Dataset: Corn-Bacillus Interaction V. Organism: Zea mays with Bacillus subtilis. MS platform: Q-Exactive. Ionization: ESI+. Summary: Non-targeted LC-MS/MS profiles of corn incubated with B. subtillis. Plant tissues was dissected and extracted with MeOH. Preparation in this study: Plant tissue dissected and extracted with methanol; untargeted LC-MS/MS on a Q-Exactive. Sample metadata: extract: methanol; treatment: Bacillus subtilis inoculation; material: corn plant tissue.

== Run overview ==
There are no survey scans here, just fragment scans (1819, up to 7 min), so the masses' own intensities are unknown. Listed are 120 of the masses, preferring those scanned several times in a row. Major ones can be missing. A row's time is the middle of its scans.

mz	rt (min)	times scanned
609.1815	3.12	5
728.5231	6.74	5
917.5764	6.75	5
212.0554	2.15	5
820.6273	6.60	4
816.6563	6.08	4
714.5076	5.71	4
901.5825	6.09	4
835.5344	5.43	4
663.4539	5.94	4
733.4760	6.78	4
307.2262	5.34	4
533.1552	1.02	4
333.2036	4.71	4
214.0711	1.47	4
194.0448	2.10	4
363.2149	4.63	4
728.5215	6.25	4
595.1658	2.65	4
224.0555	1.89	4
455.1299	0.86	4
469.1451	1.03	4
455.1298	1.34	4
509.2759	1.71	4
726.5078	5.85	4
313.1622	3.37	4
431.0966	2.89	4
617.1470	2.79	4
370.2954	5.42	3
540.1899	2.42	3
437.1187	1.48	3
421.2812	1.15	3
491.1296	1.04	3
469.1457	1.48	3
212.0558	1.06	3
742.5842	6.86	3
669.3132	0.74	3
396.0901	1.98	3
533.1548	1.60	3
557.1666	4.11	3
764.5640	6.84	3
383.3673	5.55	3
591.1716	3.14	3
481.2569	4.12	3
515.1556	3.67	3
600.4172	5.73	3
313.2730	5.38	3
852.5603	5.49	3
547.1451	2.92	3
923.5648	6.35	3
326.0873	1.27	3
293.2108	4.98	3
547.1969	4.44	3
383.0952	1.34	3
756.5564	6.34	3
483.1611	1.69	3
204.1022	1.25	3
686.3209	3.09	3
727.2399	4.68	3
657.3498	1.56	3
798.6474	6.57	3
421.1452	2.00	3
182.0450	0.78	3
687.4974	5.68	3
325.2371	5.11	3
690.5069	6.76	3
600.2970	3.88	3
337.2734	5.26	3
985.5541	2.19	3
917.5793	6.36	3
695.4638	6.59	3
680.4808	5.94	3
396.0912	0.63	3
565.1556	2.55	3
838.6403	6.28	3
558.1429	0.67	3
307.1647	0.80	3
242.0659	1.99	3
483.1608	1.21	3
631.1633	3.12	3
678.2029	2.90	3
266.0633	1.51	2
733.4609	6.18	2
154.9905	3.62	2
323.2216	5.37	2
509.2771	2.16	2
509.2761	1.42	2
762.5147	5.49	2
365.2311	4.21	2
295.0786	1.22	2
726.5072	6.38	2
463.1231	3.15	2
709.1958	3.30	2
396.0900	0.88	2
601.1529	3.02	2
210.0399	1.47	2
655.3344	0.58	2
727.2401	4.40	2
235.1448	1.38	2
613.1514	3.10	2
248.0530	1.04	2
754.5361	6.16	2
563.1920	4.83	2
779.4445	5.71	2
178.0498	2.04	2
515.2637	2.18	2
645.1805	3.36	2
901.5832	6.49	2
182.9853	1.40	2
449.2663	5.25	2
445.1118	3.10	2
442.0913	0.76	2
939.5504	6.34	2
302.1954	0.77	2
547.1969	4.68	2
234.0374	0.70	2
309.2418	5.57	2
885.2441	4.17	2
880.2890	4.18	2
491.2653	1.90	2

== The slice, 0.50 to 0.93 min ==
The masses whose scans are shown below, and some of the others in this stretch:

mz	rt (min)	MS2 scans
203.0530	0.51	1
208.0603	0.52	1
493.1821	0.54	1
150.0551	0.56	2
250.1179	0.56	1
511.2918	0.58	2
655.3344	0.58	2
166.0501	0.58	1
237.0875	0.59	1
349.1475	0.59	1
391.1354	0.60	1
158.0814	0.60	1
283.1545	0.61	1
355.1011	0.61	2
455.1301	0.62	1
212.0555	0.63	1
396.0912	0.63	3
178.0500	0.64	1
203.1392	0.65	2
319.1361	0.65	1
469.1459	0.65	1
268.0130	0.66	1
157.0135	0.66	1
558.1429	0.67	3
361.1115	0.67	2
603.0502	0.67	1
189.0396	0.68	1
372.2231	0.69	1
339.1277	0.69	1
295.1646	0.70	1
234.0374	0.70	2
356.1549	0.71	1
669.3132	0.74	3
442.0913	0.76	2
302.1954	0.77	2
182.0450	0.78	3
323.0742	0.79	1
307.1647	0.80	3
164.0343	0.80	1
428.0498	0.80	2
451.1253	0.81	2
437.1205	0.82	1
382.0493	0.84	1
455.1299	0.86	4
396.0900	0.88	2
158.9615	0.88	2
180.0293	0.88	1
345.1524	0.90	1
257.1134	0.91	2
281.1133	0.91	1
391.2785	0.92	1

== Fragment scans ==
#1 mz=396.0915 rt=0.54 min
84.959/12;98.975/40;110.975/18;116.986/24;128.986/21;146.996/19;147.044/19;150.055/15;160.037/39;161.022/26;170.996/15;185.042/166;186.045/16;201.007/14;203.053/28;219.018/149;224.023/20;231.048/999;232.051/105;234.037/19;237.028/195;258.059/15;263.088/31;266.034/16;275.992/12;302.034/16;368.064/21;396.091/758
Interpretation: [M+Na]+ of C15H19NO10; probably DIMBOA + O-Hex, COc1ccc2c(c1)OC(OC1OC(CO)C(O)C(O)C1O)C(=O)N2O or a near isomer. Estimated probability 0.85. Likely class: Organooxygen compounds.
Assigned peaks:
- m/z 185.042 C6H10NaO5+
- m/z 231.048 C7H12NaO7+
- m/z 237.028 C10H7NO6+•
- m/z 396.091 C15H19NNaO10+ precursor

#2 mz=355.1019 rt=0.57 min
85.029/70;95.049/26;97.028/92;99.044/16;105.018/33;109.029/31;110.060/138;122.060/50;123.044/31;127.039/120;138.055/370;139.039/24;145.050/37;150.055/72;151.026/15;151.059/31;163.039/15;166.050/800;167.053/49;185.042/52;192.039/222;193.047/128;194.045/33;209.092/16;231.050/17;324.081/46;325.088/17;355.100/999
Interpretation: Ion C14H20NaO9+, likely [M+Na]+ of C14H20O9; structure open.

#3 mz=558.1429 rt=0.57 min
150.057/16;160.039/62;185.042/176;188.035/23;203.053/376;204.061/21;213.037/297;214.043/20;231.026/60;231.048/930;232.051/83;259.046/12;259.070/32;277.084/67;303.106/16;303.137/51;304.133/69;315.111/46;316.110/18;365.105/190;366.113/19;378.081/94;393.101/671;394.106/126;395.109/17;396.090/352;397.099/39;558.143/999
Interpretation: Ion C21H29NNaO15+, likely [M+Na]+ of C21H29NO15; structure open. Estimated probability 0.77.
Assigned peaks:
- m/z 160.039 C9H6NO2+
- m/z 185.042 C6H10NaO5+
- m/z 203.053 C6H12NaO6+
- m/z 213.037 C7H10NaO6+
- m/z 231.026 C10H8NaO5+
- m/z 231.048 C7H12NaO7+
- m/z 304.133 C20H18NO2+
- m/z 365.105 C12H22NaO11+
- m/z 378.081 C15H17NNaO9+
- m/z 396.090 C15H19NNaO10+
- m/z 397.099 C14H21O13+
- m/z 558.143 C21H29NNaO15+ precursor

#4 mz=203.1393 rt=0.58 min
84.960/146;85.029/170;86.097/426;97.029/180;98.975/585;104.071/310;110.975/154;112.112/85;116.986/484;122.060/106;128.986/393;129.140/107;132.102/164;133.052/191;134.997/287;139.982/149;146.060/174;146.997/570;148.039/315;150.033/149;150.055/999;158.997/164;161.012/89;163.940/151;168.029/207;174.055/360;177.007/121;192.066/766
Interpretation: Composition C9H19N2O3+; not identified further. This scan alone may not settle the call. Much of the strong signal is not assigned to this ion.

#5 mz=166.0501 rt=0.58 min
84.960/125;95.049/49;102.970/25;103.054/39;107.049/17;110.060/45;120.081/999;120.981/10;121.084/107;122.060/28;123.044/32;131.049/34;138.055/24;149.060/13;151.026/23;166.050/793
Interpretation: Tentative composition C8H8NO3+. This scan alone may not settle the call. Much of the strong signal is not assigned to this ion.

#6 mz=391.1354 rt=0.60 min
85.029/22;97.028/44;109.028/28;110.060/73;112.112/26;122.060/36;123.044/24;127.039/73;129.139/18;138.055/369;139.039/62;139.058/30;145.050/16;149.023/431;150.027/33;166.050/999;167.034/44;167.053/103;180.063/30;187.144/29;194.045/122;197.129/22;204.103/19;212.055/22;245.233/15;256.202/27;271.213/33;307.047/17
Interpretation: Comes out with scan 1, and together they fit one molecule, C15H19NO10, as [M+Na]+ there and [M+NH4]+ here. [M+NH4]+ of C15H19NO10; probably DIMBOA + O-Hex, COc1ccc2c(c1)OC(OC1OC(CO)C(O)C(O)C1O)C(=O)N2O or a near isomer. Estimated probability 0.70.
Assigned peaks:
- m/z 97.028 C5H5O2+
- m/z 110.060 C6H8NO+
- m/z 127.039 C6H7O3+
- m/z 138.055 C7H8NO2+
- m/z 139.039 C7H7O3+
- m/z 149.023 C8H5O3+
- m/z 166.050 C8H8NO3+
- m/z 167.034 C8H7O4+
- m/z 194.045 C9H8NO4+

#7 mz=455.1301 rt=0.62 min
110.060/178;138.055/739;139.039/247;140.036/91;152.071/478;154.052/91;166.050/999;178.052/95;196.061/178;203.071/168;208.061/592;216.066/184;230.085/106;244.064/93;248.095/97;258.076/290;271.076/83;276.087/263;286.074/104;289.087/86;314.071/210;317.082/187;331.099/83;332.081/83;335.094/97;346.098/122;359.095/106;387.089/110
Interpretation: Tentative composition C19H23N2O11+. Estimated probability 0.59.
Assigned peaks:
- m/z 110.060 C6H8NO+
- m/z 138.055 C7H8NO2+
- m/z 139.039 C7H7O3+
- m/z 152.071 C8H10NO2+
- m/z 166.050 C8H8NO3+
- m/z 196.061 C9H10NO4+
- m/z 203.071 C12H11O3+
- m/z 208.061 C10H10NO4+
- m/z 216.066 C12H10NO3+
- m/z 230.085 C16H10N2+•
- m/z 258.076 C14H12NO4+
- m/z 271.076 C7H15N2O9+
- m/z 276.087 C14H14NO5+
- m/z 286.074 C18H10N2O2+•
- m/z 289.087 C7H17N2O10+
- m/z 314.071 C9H16NO11+
- m/z 317.082 C8H17N2O11+

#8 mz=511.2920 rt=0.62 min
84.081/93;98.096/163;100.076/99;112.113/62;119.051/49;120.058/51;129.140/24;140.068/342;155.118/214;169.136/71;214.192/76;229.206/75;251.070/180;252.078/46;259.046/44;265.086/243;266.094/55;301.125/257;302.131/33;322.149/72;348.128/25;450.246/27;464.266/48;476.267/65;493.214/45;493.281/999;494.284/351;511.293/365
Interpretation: Ion C28H39N4O5+, likely [M+H]+ of C28H38N4O5; structure open. This scan alone may not settle the call. Estimated probability 0.85.
Assigned peaks:
- m/z 84.081 C5H10N+
- m/z 98.096 C6H12N+
- m/z 100.076 C5H10NO+
- m/z 155.118 C8H15N2O+
- m/z 214.192 C11H24N3O+
- m/z 251.070 C16H11O3+
- m/z 252.078 C14H10N3O2+
- m/z 259.046 C11H7N4O4+
- m/z 265.086 C17H13O3+
- m/z 493.281 C28H37N4O4+ loss of H2O
- m/z 511.293 C28H39N4O5+ precursor

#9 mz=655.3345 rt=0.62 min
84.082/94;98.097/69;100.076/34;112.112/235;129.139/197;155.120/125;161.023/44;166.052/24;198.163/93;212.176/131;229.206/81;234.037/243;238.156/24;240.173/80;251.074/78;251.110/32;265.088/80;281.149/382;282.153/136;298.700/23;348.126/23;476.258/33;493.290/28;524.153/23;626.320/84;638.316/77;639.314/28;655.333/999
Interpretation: Ion C34H47N4O9+, likely [M+H]+ of C34H46N4O9; structure open. This scan alone may not settle the call. Estimated probability 0.81.
Assigned peaks:
- m/z 84.082 C5H10N+
- m/z 98.097 C6H12N+
- m/z 100.076 C5H10NO+
- m/z 112.112 C7H14N+
- m/z 129.139 C7H17N2+
- m/z 161.023 C9H5O3+
- m/z 212.176 C11H22N3O+
- m/z 234.037 C6H8N3O7+
- m/z 265.088 C20H11N+•
- m/z 281.149 C14H21N2O4+
- m/z 493.290 C26H41N2O7+
- m/z 655.333 C34H47N4O9+ precursor

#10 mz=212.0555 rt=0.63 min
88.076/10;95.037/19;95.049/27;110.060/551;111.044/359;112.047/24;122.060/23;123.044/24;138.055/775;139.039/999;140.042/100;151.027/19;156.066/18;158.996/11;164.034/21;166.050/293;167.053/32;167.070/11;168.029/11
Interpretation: Likely DIMBOA, COc1ccc2c(c1)OC(O)C(=O)N2O (C9H9NO5, [M+H]+). Estimated probability 0.74.
Assigned peaks:
- m/z 110.060 C6H8NO+
- m/z 111.044 C6H7O2+
- m/z 138.055 C7H8NO2+ loss of C2H2O3
- m/z 139.039 C7H7O3+ loss of C2H3NO2
- m/z 166.050 C8H8NO3+ loss of CH2O2
Ranked candidates for C9H9NO5 [M+H]+:
- DIMBOA, COc1ccc2c(c1)OC(O)C(=O)N2O, p=0.74
- 2,5-dihydroxy-7-methoxy-4H-1,4-benzoxazin-3-one, COc1cc(O)c2c(c1)OC(O)C(=O)N2, p=0.03
- not listed, p=0.23

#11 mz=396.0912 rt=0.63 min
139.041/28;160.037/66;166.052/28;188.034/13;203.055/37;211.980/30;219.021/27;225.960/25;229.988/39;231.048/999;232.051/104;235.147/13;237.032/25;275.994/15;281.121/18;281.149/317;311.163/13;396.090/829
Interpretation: [M+Na]+ of C15H19NO10; probably DIMBOA + O-Hex, COc1ccc2c(c1)OC(OC1OC(CO)C(O)C(O)C1O)C(=O)N2O or a near isomer. This scan alone may not settle the call. Estimated probability 0.78.
Assigned peaks:
- m/z 160.037 C7H7NNaO2+
- m/z 231.048 C7H12NaO7+
- m/z 396.090 C15H19NNaO10+ precursor

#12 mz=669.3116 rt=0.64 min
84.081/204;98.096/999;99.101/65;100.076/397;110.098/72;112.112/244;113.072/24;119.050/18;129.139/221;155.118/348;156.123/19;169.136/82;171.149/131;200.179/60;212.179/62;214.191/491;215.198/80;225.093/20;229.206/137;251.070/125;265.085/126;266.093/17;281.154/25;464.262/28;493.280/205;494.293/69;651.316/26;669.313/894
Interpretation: Ion C34H45N4O10+, likely [M+H]+ of C34H44N4O10; structure open. Estimated probability 0.75.
Assigned peaks:
- m/z 84.081 C5H10N+
- m/z 98.096 C6H12N+
- m/z 100.076 C5H10NO+
- m/z 112.112 C7H14N+
- m/z 129.139 C7H17N2+
- m/z 155.118 C8H15N2O+
- m/z 171.149 C9H19N2O+
- m/z 214.191 C11H24N3O+
- m/z 251.070 C16H11O3+
- m/z 265.085 C17H13O3+
- m/z 669.313 C34H45N4O10+ precursor

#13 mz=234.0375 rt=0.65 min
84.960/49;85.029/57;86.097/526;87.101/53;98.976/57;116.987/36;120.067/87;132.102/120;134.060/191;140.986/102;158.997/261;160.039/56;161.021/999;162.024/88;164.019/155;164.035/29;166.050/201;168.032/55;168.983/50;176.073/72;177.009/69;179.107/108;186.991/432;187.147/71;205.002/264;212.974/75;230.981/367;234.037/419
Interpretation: Elutes with scan 10, and the two masses fit one molecule, C9H9NO5, as [M+H]+ there and [M+Na]+ here. So this ion is probably C9H9NNaO5+.

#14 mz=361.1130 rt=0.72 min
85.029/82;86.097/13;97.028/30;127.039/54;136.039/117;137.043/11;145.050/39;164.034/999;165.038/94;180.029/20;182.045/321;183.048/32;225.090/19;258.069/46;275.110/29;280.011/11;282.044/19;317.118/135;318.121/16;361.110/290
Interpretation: Tentative composition C13H22NaO10+. This scan alone may not settle the call. Much of the strong signal is not assigned to this ion.

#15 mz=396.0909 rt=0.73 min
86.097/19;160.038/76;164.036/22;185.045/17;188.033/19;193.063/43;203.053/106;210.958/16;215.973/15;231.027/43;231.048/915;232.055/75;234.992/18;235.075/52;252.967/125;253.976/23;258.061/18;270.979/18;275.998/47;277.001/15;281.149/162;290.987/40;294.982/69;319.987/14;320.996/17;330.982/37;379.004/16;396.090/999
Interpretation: [M+Na]+ of C15H19NO10; probably DIMBOA + O-Hex, COc1ccc2c(c1)OC(OC1OC(CO)C(O)C(O)C1O)C(=O)N2O or a near isomer. This scan alone may not settle the call. Estimated probability 0.75.
Assigned peaks:
- m/z 160.038 C7H7NNaO2+
- m/z 193.063 C12H10NaO+
- m/z 203.053 C6H12NaO6+
- m/z 231.027 C10H8NaO5+
- m/z 231.048 C7H12NaO7+
- m/z 396.090 C15H19NNaO10+ precursor

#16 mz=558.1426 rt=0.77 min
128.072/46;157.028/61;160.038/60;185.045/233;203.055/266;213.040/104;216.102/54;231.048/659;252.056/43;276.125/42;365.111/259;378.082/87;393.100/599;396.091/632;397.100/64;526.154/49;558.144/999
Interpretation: Ion C21H29NNaO15+, likely [M+Na]+ of C21H29NO15; structure open. Estimated probability 0.77.
Assigned peaks:
- m/z 185.045 C8H9O5+
- m/z 203.055 C8H11O6+
- m/z 213.040 C9H9O6+
- m/z 216.102 C13H14NO2+
- m/z 231.048 C7H12NaO7+
- m/z 276.125 C15H18NO4+
- m/z 365.111 C17H19NO8+•
- m/z 393.100 C13H22NaO12+
- m/z 396.091 C15H19NNaO10+
- m/z 558.144 C21H29NNaO15+ precursor

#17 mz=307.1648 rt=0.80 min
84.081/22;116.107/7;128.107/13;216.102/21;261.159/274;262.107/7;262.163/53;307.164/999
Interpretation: Tentative composition C16H23N2O4+. This scan alone may not settle the call. Estimated probability 0.83.
Assigned peaks:
- m/z 84.081 C5H10N+
- m/z 128.107 C7H14NO+
- m/z 216.102 C13H14NO2+ loss of C3H9NO2
- m/z 261.159 C15H21N2O2+ loss of CH2O2
- m/z 307.164 C16H23N2O4+ precursor

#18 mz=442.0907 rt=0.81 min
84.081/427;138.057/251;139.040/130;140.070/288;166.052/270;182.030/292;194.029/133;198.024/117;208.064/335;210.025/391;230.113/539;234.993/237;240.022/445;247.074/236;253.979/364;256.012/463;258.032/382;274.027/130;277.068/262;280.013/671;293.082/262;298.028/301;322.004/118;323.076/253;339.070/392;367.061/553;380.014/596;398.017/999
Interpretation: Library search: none. No formula scored well. Fragments with one fitting formula: 84.081 C5H10N+. Often a marker: 84.081 (lysine or pipecolate immonium); isomers are possible.

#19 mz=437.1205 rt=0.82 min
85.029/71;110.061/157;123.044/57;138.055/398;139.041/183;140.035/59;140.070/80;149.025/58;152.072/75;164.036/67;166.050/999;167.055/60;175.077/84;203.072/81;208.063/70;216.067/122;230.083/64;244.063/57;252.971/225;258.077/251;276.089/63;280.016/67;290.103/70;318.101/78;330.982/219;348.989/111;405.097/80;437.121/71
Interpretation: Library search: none. No formula scored well. Fragments with one fitting formula: 140.035 C6H6NO3+, 123.044 C7H7O2+, 85.029 C4H5O2+.

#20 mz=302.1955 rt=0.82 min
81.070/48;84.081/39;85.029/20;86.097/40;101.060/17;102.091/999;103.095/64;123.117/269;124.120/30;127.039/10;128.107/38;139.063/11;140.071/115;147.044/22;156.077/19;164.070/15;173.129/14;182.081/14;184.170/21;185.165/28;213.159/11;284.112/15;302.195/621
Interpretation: Tentatively CC1(C)CC(OC(=O)CCC(=O)O)CC(C)(C)N1CCO (C15H27NO5, [M+H]+). Estimated probability 0.64.
Assigned peaks:
- m/z 81.070 C6H9+
- m/z 86.097 C5H12N+
- m/z 102.091 C5H12NO+
- m/z 123.117 C9H15+
- m/z 140.071 C7H10NO2+
- m/z 302.195 C15H28NO5+ precursor
Ranked candidates for C15H27NO5 [M+H]+:
- CC1(C)CC(OC(=O)CCC(=O)O)CC(C)(C)N1CCO, p=0.64
- CC1(C)CC(O)CC(C)(C)N1CCOC(=O)CCC(=O)O, p=0.05
- CCON1C(C)(C)CC(OC(=O)CCC(=O)O)CC1(C)C, p=0.04
- CC(O)N1C(C)(C)CC(OC(=O)CCC(=O)O)CC1(C)C, p=0.03
- not listed, p=0.24

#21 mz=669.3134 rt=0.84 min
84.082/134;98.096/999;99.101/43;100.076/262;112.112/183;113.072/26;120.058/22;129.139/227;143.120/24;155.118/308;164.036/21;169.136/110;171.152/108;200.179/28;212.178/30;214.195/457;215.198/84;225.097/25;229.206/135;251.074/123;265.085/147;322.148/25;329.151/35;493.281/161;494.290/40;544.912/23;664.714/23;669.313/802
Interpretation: Ion C34H45N4O10+, likely [M+H]+ of C34H44N4O10; structure open. Estimated probability 0.75.
Assigned peaks:
- m/z 84.082 C5H10N+
- m/z 98.096 C6H12N+
- m/z 100.076 C5H10NO+
- m/z 112.112 C7H14N+
- m/z 129.139 C7H17N2+
- m/z 155.118 C8H15N2O+
- m/z 265.085 C17H13O3+
- m/z 493.281 C28H37N4O4+
- m/z 494.290 C30H40NO5+
- m/z 669.313 C34H45N4O10+ precursor

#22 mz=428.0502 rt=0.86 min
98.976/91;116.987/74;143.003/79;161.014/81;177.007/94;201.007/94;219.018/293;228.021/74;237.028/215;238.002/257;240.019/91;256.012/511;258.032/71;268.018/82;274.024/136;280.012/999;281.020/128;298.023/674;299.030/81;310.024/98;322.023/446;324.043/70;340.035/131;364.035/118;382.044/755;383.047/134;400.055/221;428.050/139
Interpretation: Reads as metal adduct ion. Estimated probability 0.63.

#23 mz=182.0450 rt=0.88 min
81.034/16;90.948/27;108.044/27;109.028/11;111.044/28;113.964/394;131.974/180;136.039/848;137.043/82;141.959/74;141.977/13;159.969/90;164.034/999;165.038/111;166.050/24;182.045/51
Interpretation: [M+H]+ of C8H7NO4; probably DIBOA, O=C1C(O)Oc2ccccc2N1O or a near isomer. Estimated probability 0.76.
Assigned peaks:
- m/z 136.039 C7H6NO2+ loss of CH2O2
- m/z 164.034 C8H6NO3+ loss of H2O
- m/z 182.045 C8H8NO4+ precursor
Ranked candidates for C8H7NO4 [M+H]+:
- DIBOA, O=C1C(O)Oc2ccccc2N1O, p=0.47
- O=C1Nc2ccc(O)cc2OC1O, p=0.04
- not listed, p=0.49

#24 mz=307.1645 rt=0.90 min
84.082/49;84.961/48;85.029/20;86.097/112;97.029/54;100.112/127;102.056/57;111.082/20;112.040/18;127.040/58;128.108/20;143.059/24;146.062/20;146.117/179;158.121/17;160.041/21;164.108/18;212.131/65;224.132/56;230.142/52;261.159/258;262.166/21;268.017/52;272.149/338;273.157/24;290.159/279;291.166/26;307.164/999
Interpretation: Tentative composition C16H23N2O4+. This scan alone may not settle the call. Estimated probability 0.78.
Assigned peaks:
- m/z 84.082 C5H10N+
- m/z 85.029 C4H5O2+
- m/z 86.097 C5H12N+
- m/z 100.112 C6H14N+
- m/z 128.108 C7H14NO+
- m/z 146.117 C7H16NO2+
- m/z 212.131 C14H16N2+•
- m/z 224.132 C15H16N2+•
- m/z 230.142 C14H18N2O+•
- m/z 261.159 C15H21N2O2+ loss of CH2O2
- m/z 307.164 C16H23N2O4+ precursor

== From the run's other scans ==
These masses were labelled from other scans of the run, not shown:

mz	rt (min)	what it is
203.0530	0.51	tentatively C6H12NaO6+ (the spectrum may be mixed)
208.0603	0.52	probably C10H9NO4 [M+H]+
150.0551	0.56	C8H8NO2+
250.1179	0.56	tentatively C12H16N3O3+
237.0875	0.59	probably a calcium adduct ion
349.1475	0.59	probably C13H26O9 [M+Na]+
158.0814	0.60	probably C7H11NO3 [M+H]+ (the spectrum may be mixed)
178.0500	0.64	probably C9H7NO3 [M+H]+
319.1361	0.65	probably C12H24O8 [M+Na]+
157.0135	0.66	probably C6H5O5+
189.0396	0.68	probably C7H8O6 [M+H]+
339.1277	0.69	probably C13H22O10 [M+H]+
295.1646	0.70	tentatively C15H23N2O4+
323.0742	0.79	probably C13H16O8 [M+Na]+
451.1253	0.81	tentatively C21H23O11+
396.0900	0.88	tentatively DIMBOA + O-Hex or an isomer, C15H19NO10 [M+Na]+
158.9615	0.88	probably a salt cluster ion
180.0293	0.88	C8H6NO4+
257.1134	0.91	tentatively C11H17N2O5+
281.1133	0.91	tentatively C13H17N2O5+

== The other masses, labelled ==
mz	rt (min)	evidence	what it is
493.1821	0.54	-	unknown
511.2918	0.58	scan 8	probably C28H38N4O5 [M+H]+
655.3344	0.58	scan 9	probably C34H46N4O9 [M+H]+
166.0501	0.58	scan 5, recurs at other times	tentatively C8H8NO3+ (the spectrum may be mixed) (perhaps background, or a peak's tail)
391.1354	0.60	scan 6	likely DIMBOA + O-Hex or an isomer, C15H19NO10 [M+NH4]+
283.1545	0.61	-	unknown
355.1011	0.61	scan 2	probably C14H20O9 [M+Na]+
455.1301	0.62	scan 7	tentatively C19H23N2O11+
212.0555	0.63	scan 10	likely DIMBOA, C9H9NO5 [M+H]+
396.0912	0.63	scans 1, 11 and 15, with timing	probably [M+Na]+ of the molecule that gives 391.1354 (likely DIMBOA + O-Hex or an isomer)
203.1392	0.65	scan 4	probably C9H19N2O3+ (the spectrum may be mixed)
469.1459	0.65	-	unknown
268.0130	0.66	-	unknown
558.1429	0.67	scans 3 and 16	probably C21H29NO15 [M+Na]+
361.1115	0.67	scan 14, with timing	probably [M+Na]+ of the molecule that gives 339.1277 (C13H22O10)
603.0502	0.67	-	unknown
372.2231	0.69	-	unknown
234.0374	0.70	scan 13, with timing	probably [M+Na]+ of the molecule that gives 212.0555 (likely DIMBOA)
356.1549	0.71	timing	probably [M+NH4]+ of the molecule that gives 339.1277 (C13H22O10)
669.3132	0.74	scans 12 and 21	probably C34H44N4O10 [M+H]+
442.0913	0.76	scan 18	unknown
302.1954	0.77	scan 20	tentatively CC1(C)CC(OC(=O)CCC(=O)O)CC(C)(C)N1CCO, C15H27NO5 [M+H]+, usually a lab contaminant
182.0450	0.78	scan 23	likely DIBOA or an isomer, C8H7NO4 [M+H]+
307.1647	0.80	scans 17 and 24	tentatively C16H23N2O4+
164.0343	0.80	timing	probably [M+H-H2O]+ of the molecule that gives 182.0450 (likely DIBOA or an isomer)
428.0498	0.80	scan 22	probably a metal adduct ion
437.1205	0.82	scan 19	unknown
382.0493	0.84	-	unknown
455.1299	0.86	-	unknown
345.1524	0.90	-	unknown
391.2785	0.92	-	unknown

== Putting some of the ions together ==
- At 0.60 min, 2 masses probably come from one molecule, likely DIMBOA + O-Hex or an isomer (C15H19NO10): 391.1354 [M+NH4]+ and 396.0912 [M+Na]+.
- At 0.63 min, 2 masses probably come from one molecule, likely DIMBOA (C9H9NO5): 212.0555 [M+H]+ and 234.0374 [M+Na]+.
- At 0.69 min, 3 masses probably come from one molecule, C13H22O10: 339.1277 [M+H]+, 361.1115 [M+Na]+ and 356.1549 [M+NH4]+.
- At 0.78 min, 2 masses probably come from one molecule, likely DIBOA or an isomer (C8H7NO4): 182.0450 [M+H]+ and 164.0343 [M+H-H2O]+.